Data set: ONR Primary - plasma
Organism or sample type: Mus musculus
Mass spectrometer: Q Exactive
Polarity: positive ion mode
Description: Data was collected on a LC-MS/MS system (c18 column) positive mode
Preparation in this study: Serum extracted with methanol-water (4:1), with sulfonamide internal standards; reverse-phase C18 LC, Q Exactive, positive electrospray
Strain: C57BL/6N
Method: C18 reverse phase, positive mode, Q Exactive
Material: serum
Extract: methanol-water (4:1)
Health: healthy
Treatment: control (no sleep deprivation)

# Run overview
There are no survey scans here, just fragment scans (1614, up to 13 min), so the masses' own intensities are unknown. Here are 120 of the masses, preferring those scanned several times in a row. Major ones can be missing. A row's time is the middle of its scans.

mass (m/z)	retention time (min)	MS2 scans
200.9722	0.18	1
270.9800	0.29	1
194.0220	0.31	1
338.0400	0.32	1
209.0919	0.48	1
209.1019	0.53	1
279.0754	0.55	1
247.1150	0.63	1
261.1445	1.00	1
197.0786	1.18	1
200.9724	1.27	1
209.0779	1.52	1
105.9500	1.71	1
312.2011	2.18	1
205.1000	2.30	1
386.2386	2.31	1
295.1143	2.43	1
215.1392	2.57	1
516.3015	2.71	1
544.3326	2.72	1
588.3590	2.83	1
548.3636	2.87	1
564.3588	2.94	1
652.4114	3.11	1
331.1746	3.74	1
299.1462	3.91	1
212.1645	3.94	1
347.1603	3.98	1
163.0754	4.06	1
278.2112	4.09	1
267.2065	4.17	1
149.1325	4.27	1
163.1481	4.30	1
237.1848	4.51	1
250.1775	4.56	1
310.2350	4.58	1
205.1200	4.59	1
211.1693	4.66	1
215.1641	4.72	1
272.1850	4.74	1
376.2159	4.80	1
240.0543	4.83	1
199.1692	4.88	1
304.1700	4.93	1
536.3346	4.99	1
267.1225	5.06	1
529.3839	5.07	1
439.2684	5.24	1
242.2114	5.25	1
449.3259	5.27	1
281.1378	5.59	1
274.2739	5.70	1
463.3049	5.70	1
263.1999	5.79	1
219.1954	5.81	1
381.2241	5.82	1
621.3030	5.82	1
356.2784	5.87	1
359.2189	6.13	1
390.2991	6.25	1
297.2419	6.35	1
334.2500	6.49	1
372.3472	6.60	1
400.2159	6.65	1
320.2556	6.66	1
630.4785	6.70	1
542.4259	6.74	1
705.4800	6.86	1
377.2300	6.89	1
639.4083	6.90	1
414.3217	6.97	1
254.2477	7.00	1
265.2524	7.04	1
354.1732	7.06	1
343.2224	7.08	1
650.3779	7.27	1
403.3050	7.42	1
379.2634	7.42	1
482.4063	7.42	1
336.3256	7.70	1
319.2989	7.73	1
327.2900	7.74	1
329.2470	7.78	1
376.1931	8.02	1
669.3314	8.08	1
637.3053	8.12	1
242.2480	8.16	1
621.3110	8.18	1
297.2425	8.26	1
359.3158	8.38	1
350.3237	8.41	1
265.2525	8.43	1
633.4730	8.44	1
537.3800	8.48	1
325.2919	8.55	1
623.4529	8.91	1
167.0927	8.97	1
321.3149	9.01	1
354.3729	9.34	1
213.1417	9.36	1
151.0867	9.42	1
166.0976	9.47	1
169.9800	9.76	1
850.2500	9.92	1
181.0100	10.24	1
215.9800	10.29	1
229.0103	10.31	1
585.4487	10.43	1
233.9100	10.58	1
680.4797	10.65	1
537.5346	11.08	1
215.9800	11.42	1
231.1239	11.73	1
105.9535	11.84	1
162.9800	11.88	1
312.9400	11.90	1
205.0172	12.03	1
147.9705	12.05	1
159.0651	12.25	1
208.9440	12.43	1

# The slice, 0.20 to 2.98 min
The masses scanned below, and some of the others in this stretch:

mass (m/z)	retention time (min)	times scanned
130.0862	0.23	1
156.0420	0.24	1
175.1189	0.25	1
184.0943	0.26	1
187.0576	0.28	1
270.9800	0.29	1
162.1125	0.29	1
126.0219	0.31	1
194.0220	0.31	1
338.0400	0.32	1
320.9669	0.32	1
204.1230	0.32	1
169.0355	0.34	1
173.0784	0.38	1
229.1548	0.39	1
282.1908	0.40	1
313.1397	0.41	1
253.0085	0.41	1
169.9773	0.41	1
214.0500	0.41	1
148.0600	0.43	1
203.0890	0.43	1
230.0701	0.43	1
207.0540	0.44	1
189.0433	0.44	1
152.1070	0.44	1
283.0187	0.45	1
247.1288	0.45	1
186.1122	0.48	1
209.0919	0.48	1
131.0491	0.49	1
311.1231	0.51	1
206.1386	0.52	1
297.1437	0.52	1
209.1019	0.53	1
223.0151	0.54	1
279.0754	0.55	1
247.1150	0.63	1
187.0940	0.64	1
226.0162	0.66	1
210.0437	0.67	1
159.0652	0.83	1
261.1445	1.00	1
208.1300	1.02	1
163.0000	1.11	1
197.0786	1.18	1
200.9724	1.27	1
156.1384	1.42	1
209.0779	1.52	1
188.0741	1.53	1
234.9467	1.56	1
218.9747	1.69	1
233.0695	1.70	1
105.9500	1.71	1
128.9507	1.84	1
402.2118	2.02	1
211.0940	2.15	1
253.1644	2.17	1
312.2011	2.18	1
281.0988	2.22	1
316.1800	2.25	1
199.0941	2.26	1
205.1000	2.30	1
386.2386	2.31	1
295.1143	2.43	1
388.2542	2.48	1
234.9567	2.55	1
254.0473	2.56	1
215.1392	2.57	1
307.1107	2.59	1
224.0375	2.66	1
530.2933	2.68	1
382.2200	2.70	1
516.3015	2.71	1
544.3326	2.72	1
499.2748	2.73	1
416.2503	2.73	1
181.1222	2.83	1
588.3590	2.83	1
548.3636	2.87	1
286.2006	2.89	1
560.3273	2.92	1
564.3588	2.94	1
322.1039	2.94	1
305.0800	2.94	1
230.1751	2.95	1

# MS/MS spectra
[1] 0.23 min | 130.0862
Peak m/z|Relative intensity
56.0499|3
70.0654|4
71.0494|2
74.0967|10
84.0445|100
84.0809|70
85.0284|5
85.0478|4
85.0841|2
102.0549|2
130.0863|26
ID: Ion formula C6H12NO2+; adduct and structure open. Likely class: Carboxylic acids and derivatives.
Peak assignments:
  74.0967 = C4H12N+ loss of C2O2
  84.0445 = C4H6NO+ loss of C2H6O
  84.0809 = C5H10N+ loss of CH2O2
  85.0284 = C4H5O2+ loss of C2H7N
  130.0863 = C6H12NO2+ precursor

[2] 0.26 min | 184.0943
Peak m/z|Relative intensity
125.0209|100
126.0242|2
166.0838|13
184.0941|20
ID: Ion formula C7H15NNaO3+; adduct and structure open.
Peak assignments:
  125.0209 = C4H6NaO3+ loss of C3H9N
  166.0838 = C7H13NNaO2+ loss of H2O
  184.0941 = C7H15NNaO3+ precursor

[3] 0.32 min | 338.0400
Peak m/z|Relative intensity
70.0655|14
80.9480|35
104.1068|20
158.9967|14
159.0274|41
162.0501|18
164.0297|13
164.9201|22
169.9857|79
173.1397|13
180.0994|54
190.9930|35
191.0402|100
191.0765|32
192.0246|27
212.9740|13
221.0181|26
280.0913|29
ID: Fragments with one fitting formula: 104.1068 C5H14NO+, 70.0655 C4H8N+. Commonly read as 104.1068 (choline), though other structures fit.

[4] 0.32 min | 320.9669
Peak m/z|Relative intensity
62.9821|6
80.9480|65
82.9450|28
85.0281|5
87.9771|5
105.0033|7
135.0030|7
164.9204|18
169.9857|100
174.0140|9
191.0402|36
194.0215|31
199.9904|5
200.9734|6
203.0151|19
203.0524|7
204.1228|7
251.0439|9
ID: Fragments with one fitting formula: 85.0281 C4H5O2+.

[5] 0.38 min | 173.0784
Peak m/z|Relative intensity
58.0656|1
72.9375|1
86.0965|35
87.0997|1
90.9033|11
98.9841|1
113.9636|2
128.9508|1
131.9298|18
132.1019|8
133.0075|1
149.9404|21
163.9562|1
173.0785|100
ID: Unknown.

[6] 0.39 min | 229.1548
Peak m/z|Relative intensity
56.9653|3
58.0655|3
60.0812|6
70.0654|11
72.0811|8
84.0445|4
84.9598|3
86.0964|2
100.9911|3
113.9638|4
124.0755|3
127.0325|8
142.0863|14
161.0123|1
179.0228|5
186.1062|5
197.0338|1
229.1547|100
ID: Best ion formula, uncertain: C11H21N2O3+. Likely class: Carboxylic acids and derivatives.
Peak assignments:
  58.0655 = C3H8N+
  60.0812 = C3H10N+
  70.0654 = C4H8N+
  72.0811 = C4H10N+
  84.0445 = C4H6NO+
  86.0964 = C5H12N+
  124.0755 = C7H10NO+
  142.0863 = C7H12NO2+ loss of C4H9NO
  229.1547 = C11H21N2O3+ precursor

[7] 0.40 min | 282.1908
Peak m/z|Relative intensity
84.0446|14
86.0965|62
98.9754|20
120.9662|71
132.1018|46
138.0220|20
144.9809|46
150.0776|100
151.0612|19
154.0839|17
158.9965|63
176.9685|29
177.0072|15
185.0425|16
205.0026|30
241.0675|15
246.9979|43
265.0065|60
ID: Best ion formula, uncertain: C12H28NO6+. This spectrum alone may not be enough to confirm it. Much of the strong signal is not assigned to this ion.

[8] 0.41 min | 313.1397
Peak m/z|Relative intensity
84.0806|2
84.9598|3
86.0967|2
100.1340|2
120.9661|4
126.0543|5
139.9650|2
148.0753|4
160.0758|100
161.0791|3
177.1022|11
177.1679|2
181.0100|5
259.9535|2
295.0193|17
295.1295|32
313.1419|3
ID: Likely formula C14H20N2O6 ([M+H]+, ion C14H21N2O6+). This scan alone may not settle the call.
Peak assignments:
  126.0543 = C6H8NO2+
  160.0758 = C10H10NO+
  177.1022 = C10H13N2O+
  295.1295 = C14H19N2O5+ loss of H2O
  313.1419 = C14H21N2O6+ precursor

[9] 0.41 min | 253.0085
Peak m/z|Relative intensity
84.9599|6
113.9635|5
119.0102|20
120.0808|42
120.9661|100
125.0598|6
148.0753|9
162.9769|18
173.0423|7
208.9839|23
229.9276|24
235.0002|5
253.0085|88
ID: Mass differences fit C5H8O4 to 120.9661.

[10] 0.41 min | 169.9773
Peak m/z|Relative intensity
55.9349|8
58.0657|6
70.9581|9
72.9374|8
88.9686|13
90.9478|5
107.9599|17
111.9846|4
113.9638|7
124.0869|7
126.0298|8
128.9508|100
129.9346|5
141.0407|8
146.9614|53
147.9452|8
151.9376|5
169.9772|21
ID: Likely inorganic or metal-containing ion.

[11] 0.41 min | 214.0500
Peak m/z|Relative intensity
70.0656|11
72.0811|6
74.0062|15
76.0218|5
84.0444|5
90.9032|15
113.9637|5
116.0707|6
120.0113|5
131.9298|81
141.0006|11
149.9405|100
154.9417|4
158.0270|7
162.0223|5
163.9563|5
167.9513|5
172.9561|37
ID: Likely metal adduct ion.

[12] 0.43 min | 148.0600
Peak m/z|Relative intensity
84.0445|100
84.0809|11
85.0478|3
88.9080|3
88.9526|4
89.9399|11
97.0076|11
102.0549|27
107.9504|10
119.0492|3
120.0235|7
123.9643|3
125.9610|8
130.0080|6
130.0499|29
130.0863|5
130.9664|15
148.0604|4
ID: Likely glutamic acid, NC(CCC(=O)O)C(=O)O (C5H9NO4, [M+H]+). Likely class: Carboxylic acids and derivatives. This scan alone may not settle the call.
Peak assignments:
  84.0445 = C4H6NO+ loss of CH2O2 + H2O
  102.0549 = C4H8NO2+ loss of CH2O2
  130.0499 = C5H8NO3+ loss of H2O
  148.0604 = C5H10NO4+ precursor
Chance of each structure for C5H9NO4 [M+H]+:
  0.87 glutamic acid, NC(CCC(=O)O)C(=O)O
  0.13 other

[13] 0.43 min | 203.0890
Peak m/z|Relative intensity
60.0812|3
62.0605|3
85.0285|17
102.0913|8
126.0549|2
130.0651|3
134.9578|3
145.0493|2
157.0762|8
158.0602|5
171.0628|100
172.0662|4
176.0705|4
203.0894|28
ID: Best ion formula, uncertain: C7H16NaO5+.
Peak assignments:
  85.0285 = C4H5O2+
  171.0628 = C6H12NaO4+ loss of CH4O
  203.0894 = C7H16NaO5+ precursor

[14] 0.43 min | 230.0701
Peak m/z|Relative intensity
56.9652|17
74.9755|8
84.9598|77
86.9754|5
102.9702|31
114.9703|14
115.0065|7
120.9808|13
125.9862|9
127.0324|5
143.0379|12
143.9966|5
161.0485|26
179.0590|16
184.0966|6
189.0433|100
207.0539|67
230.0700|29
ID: Likely calcium adduct ion: CaC8H16NO4+.

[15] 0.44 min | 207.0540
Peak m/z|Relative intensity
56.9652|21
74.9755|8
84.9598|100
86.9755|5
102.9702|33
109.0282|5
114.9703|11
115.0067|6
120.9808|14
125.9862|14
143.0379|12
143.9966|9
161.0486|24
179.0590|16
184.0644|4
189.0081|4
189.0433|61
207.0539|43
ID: Likely calcium adduct ion: CaC6H15O5+.

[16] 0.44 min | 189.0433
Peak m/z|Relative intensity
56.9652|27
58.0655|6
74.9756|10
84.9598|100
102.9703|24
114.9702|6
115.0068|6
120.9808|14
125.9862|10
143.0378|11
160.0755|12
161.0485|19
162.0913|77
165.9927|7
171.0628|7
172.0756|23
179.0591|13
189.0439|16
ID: Likely calcium adduct ion: CaC7H12NONa+.

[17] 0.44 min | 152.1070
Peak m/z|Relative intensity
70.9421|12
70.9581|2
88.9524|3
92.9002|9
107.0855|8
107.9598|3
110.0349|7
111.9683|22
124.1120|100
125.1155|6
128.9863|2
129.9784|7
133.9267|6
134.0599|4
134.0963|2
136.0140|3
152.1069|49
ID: Likely formula C9H13NO ([M+H]+, ion C9H14NO+).
Peak assignments:
  107.0855 = C8H11+ loss of CH3NO
  124.1120 = C8H14N+ loss of CO
  152.1069 = C9H14NO+ precursor

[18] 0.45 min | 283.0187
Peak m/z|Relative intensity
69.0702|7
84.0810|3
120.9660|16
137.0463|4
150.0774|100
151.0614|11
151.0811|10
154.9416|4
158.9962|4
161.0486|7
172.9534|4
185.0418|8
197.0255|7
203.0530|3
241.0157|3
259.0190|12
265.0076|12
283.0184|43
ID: Likely formula C6H13O9P ([M+Na]+, ion C6H13NaO9P+). Much of the strong signal is not assigned to this ion.

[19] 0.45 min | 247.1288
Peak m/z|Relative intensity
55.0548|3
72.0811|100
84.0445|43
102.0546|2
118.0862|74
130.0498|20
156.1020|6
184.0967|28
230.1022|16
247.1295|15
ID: Likely gamma-glutamylvaline, CC(C)C(NC(=O)CCC(N)C(=O)O)C(=O)O (C10H18N2O5, [M+H]+). Likely class: Carboxylic acids and derivatives.
Peak assignments:
  72.0811 = C4H10N+ valine immonium
  84.0445 = C4H6NO+
  118.0862 = C5H12NO2+ from *NC(C(=O)O)C(C)C
  130.0498 = C5H8NO3+ from *C(=O)CCC(N)C(=O)O
  156.1020 = C8H14NO2+ loss of C2H5NO3
  184.0967 = C9H14NO3+ loss of CH5NO2
  230.1022 = C10H16NO5+ loss of NH3
  247.1295 = C10H19N2O5+ precursor
Chance of each structure for C10H18N2O5 [M+H]+:
  0.71 gamma-glutamylvaline, CC(C)C(NC(=O)CCC(N)C(=O)O)C(=O)O
  0.04 2-amino-5-[[(1S)-1-carboxybutyl]amino]-5-oxopentanoic acid, CCCC(NC(=O)CCC(N)C(=O)O)C(=O)O
  0.25 other

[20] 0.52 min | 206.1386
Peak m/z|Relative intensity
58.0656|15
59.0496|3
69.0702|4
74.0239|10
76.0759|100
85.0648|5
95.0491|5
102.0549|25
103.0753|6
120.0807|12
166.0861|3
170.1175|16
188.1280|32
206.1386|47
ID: Level 2: Dexpanthenol | C9H19NO4 | [M+H]+ | CC(C)(CO)C(O)C(=O)NCCCO.
Peak assignments:
  58.0656 = C3H8N+
  59.0496 = C3H7O+
  69.0702 = C5H9+
  74.0239 = C2H4NO2+
  76.0759 = C3H10NO+
  85.0648 = C5H9O+
  95.0491 = C6H7O+
  102.0549 = C4H8NO2+ from *C(=O)NCCCO
  103.0753 = C5H11O2+ from *C(O)C(C)(C)CO
  170.1175 = C9H16NO2+ loss of 2 H2O
  188.1280 = C9H18NO3+ loss of H2O
  206.1386 = C9H20NO4+ precursor

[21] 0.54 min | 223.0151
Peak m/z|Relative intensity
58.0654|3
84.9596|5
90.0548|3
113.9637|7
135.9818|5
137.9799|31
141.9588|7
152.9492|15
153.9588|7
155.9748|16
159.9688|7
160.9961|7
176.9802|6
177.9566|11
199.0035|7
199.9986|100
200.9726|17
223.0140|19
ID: Likely inorganic or metal-containing ion.

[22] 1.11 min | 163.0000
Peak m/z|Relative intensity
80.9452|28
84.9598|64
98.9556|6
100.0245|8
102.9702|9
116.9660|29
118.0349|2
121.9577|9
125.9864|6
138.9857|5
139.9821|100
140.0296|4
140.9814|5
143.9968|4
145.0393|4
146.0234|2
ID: Likely inorganic or metal-containing ion.

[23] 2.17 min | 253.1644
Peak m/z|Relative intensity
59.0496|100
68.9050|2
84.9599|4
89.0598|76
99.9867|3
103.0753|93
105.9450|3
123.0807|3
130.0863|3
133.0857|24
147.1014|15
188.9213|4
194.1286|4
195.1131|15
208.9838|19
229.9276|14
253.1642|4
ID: C11H24O6, [M+H]+: 2,5,8,11,14-Pentaoxahexadecan-16-ol or an isomer (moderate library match). COCCOCCOCCOCCOCCO.
Peak assignments:
  59.0496 = C3H7O+
  89.0598 = C4H9O2+
  103.0753 = C5H11O2+
  133.0857 = C6H13O3+
  147.1014 = C7H15O3+
  253.1642 = C11H25O6+ precursor

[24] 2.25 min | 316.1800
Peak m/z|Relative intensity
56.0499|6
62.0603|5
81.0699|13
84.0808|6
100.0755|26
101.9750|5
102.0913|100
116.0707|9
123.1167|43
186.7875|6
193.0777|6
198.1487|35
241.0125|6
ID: Fragments with one fitting formula: 123.1167 C9H15+, 116.0707 C5H10NO2+, 102.0913 C5H12NO+, 100.0755 C5H10NO+, 84.0808 C5H10N+, 81.0699 C6H9+, 62.0603 C2H8NO+, 56.0499 C3H6N+.

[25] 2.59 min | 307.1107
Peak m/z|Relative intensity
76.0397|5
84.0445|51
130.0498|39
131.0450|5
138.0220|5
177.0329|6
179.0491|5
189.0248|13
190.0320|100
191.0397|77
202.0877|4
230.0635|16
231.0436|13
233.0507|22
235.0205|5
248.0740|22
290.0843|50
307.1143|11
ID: Likely formula C15H18N2O3S ([M+H]+, ion C15H19N2O3S+).
Peak assignments:
  76.0397 = C2H6NO2+
  84.0445 = C4H6NO+
  130.0498 = C5H8NO3+
  131.0450 = C4H7N2O3+
  138.0220 = C3H8NO3S+
  189.0248 = C10H7NOS+•
  190.0320 = C10H8NOS+
  191.0397 = C10H9NOS+•
  230.0635 = C13H12NOS+ loss of C2H7NO2
  233.0507 = C12H11NO2S+•
  248.0740 = C13H14NO2S+ loss of C2H5NO
  290.0843 = C15H16NO3S+ loss of NH3
  307.1143 = C15H19N2O3S+ precursor
Chance of each structure for C15H18N2O3S [M+H]+:
  0.15 CCCN(O)Oc1ccc(N(C(C)=O)c2cccs2)cc1
  0.06 CCOc1ccc2nc(C)cc(SCC(N)C(=O)O)c2c1
  0.79 other

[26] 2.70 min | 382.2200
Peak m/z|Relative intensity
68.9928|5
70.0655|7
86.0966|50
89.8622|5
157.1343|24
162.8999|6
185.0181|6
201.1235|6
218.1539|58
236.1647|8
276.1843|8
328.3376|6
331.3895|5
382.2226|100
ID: Fragments with one fitting formula: 86.0966 C5H12N+, 70.0655 C4H8N+. Commonly read as 86.0966 (leucine or isoleucine immonium), though other structures fit.

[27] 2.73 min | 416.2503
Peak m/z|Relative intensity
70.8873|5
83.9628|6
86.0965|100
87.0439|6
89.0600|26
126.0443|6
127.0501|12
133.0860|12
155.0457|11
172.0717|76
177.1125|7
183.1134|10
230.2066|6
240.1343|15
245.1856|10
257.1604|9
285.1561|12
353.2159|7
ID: Likely formula C18H33N5O6 ([M+H]+, ion C18H34N5O6+). Likely class: Polypeptides.
Peak assignments:
  86.0965 = C5H12N+
  87.0439 = C4H7O2+
  89.0600 = C4H9O2+
  127.0501 = C5H7N2O2+
  133.0860 = C6H13O3+
  155.0457 = C6H7N2O3+
  172.0717 = C6H10N3O3+
  177.1125 = C8H17O4+
  183.1134 = C9H15N2O2+
  240.1343 = C11H18N3O3+
  245.1856 = C12H25N2O3+
  257.1604 = C11H21N4O3+
  285.1561 = C12H21N4O4+

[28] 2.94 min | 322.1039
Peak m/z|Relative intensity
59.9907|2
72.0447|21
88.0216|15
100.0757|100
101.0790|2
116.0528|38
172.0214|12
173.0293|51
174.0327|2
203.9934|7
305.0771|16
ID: Best ion formula, uncertain: C15H20N3OS2+.
Peak assignments:
  72.0447 = C3H6NO+
  88.0216 = C3H6NS+
  100.0757 = C5H10NO+
  116.0528 = C5H10NS+
  172.0214 = C10H6NS+
  173.0293 = C10H7NS+•
  203.9934 = C10H6NS2+
  305.0771 = C15H17N2OS2+ loss of NH3

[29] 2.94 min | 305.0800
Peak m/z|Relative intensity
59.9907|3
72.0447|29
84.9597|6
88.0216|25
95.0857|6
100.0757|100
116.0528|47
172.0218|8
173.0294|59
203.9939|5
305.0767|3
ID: Formula candidates: C11H17N2O6S+, score 0.56. The first would be C11H16N2O6S as [M+H]+. Assuming C11H17N2O6S+: fragments: 172.0218 C10H6NS+, 116.0528 C5H10NS+, 100.0757 C5H10NO+, 95.0857 C7H11+, 88.0216 C3H6NS+, 72.0447 C3H6NO+.

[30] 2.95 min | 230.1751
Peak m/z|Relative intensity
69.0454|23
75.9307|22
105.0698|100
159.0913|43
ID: Ion formula C12H24NO3+; adduct and structure open.
Peak assignments:
  105.0698 = C8H9+

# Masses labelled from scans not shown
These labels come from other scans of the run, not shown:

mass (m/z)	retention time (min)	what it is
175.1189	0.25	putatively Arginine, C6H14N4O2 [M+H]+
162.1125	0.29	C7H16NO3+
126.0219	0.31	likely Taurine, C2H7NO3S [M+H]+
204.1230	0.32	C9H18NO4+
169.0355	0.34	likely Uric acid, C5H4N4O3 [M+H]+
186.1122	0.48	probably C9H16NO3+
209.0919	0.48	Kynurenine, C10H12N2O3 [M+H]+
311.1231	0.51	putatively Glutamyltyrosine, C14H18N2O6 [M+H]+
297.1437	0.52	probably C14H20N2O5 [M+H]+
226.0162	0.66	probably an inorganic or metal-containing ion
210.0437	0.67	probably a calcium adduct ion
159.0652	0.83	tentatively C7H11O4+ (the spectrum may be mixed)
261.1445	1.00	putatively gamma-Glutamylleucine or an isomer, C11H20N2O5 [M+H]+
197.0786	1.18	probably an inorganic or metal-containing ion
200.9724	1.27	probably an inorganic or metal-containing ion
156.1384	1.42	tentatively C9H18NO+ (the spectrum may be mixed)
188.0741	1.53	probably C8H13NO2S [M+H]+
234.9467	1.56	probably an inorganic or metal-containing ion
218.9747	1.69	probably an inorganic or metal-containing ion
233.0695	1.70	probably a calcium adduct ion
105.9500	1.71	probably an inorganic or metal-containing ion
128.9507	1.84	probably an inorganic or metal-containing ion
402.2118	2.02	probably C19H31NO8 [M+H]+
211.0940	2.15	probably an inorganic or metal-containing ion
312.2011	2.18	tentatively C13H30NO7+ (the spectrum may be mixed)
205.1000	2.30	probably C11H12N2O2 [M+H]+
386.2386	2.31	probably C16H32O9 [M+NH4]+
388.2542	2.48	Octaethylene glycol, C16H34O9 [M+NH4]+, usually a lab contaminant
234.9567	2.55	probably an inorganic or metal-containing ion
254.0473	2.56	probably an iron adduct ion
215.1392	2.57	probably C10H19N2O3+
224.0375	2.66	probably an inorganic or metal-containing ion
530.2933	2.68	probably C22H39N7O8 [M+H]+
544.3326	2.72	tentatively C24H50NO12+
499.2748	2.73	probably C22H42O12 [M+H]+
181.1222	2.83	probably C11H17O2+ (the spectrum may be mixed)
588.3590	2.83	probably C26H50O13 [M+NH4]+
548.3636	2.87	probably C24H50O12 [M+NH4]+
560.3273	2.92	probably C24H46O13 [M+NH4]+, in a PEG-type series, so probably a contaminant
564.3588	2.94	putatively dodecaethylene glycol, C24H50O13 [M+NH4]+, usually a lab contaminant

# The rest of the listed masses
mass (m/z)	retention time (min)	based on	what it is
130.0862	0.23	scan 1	C6H12NO2+
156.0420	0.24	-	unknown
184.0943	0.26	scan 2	C7H15NNaO3+
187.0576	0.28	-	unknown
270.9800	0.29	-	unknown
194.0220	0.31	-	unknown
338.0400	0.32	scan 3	unknown
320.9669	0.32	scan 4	unknown
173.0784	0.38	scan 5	unknown
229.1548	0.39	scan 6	tentatively C11H21N2O3+
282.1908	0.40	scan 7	tentatively C12H28NO6+ (the spectrum may be mixed)
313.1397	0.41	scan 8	probably C14H20N2O6 [M+H]+
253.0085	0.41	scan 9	unknown
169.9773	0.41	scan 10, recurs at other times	probably an inorganic or metal-containing ion (perhaps background, or a peak's tail)
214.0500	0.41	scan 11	probably a metal adduct ion
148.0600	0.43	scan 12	likely glutamic acid, C5H9NO4 [M+H]+
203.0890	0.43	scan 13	tentatively C7H16NaO5+
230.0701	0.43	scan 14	probably a calcium adduct ion
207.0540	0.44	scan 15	probably a calcium adduct ion
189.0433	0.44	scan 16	probably a calcium adduct ion
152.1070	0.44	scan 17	probably C9H13NO [M+H]+
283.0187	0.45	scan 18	probably C6H13O9P [M+Na]+ (the spectrum may be mixed)
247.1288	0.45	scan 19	likely gamma-glutamylvaline, C10H18N2O5 [M+H]+
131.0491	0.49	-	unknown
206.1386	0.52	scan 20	putatively Dexpanthenol, C9H19NO4 [M+H]+
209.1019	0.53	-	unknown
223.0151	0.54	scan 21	probably an inorganic or metal-containing ion
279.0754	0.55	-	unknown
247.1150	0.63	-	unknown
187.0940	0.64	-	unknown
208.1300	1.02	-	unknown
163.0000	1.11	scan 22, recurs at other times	probably an inorganic or metal-containing ion (perhaps background, or a peak's tail)
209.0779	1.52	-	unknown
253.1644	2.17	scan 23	tentatively 2,5,8,11,14-Pentaoxahexadecan-16-ol or an isomer, C11H24O6 [M+H]+, usually a lab contaminant
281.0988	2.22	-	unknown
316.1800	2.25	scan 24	unknown
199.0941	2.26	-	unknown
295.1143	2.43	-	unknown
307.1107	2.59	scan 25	probably C15H18N2O3S [M+H]+
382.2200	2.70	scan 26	unknown
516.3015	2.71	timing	probably [M+NH4]+ of the molecule that gives 499.2748 (C22H42O12)
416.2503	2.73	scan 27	probably C18H33N5O6 [M+H]+
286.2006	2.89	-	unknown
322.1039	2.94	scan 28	tentatively C15H20N3OS2+
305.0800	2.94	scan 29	unknown
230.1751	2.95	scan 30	C12H24NO3+

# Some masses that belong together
- At 2.73 min, 2 masses probably come from one molecule, C22H42O12: 499.2748 [M+H]+ and 516.3015 [M+NH4]+.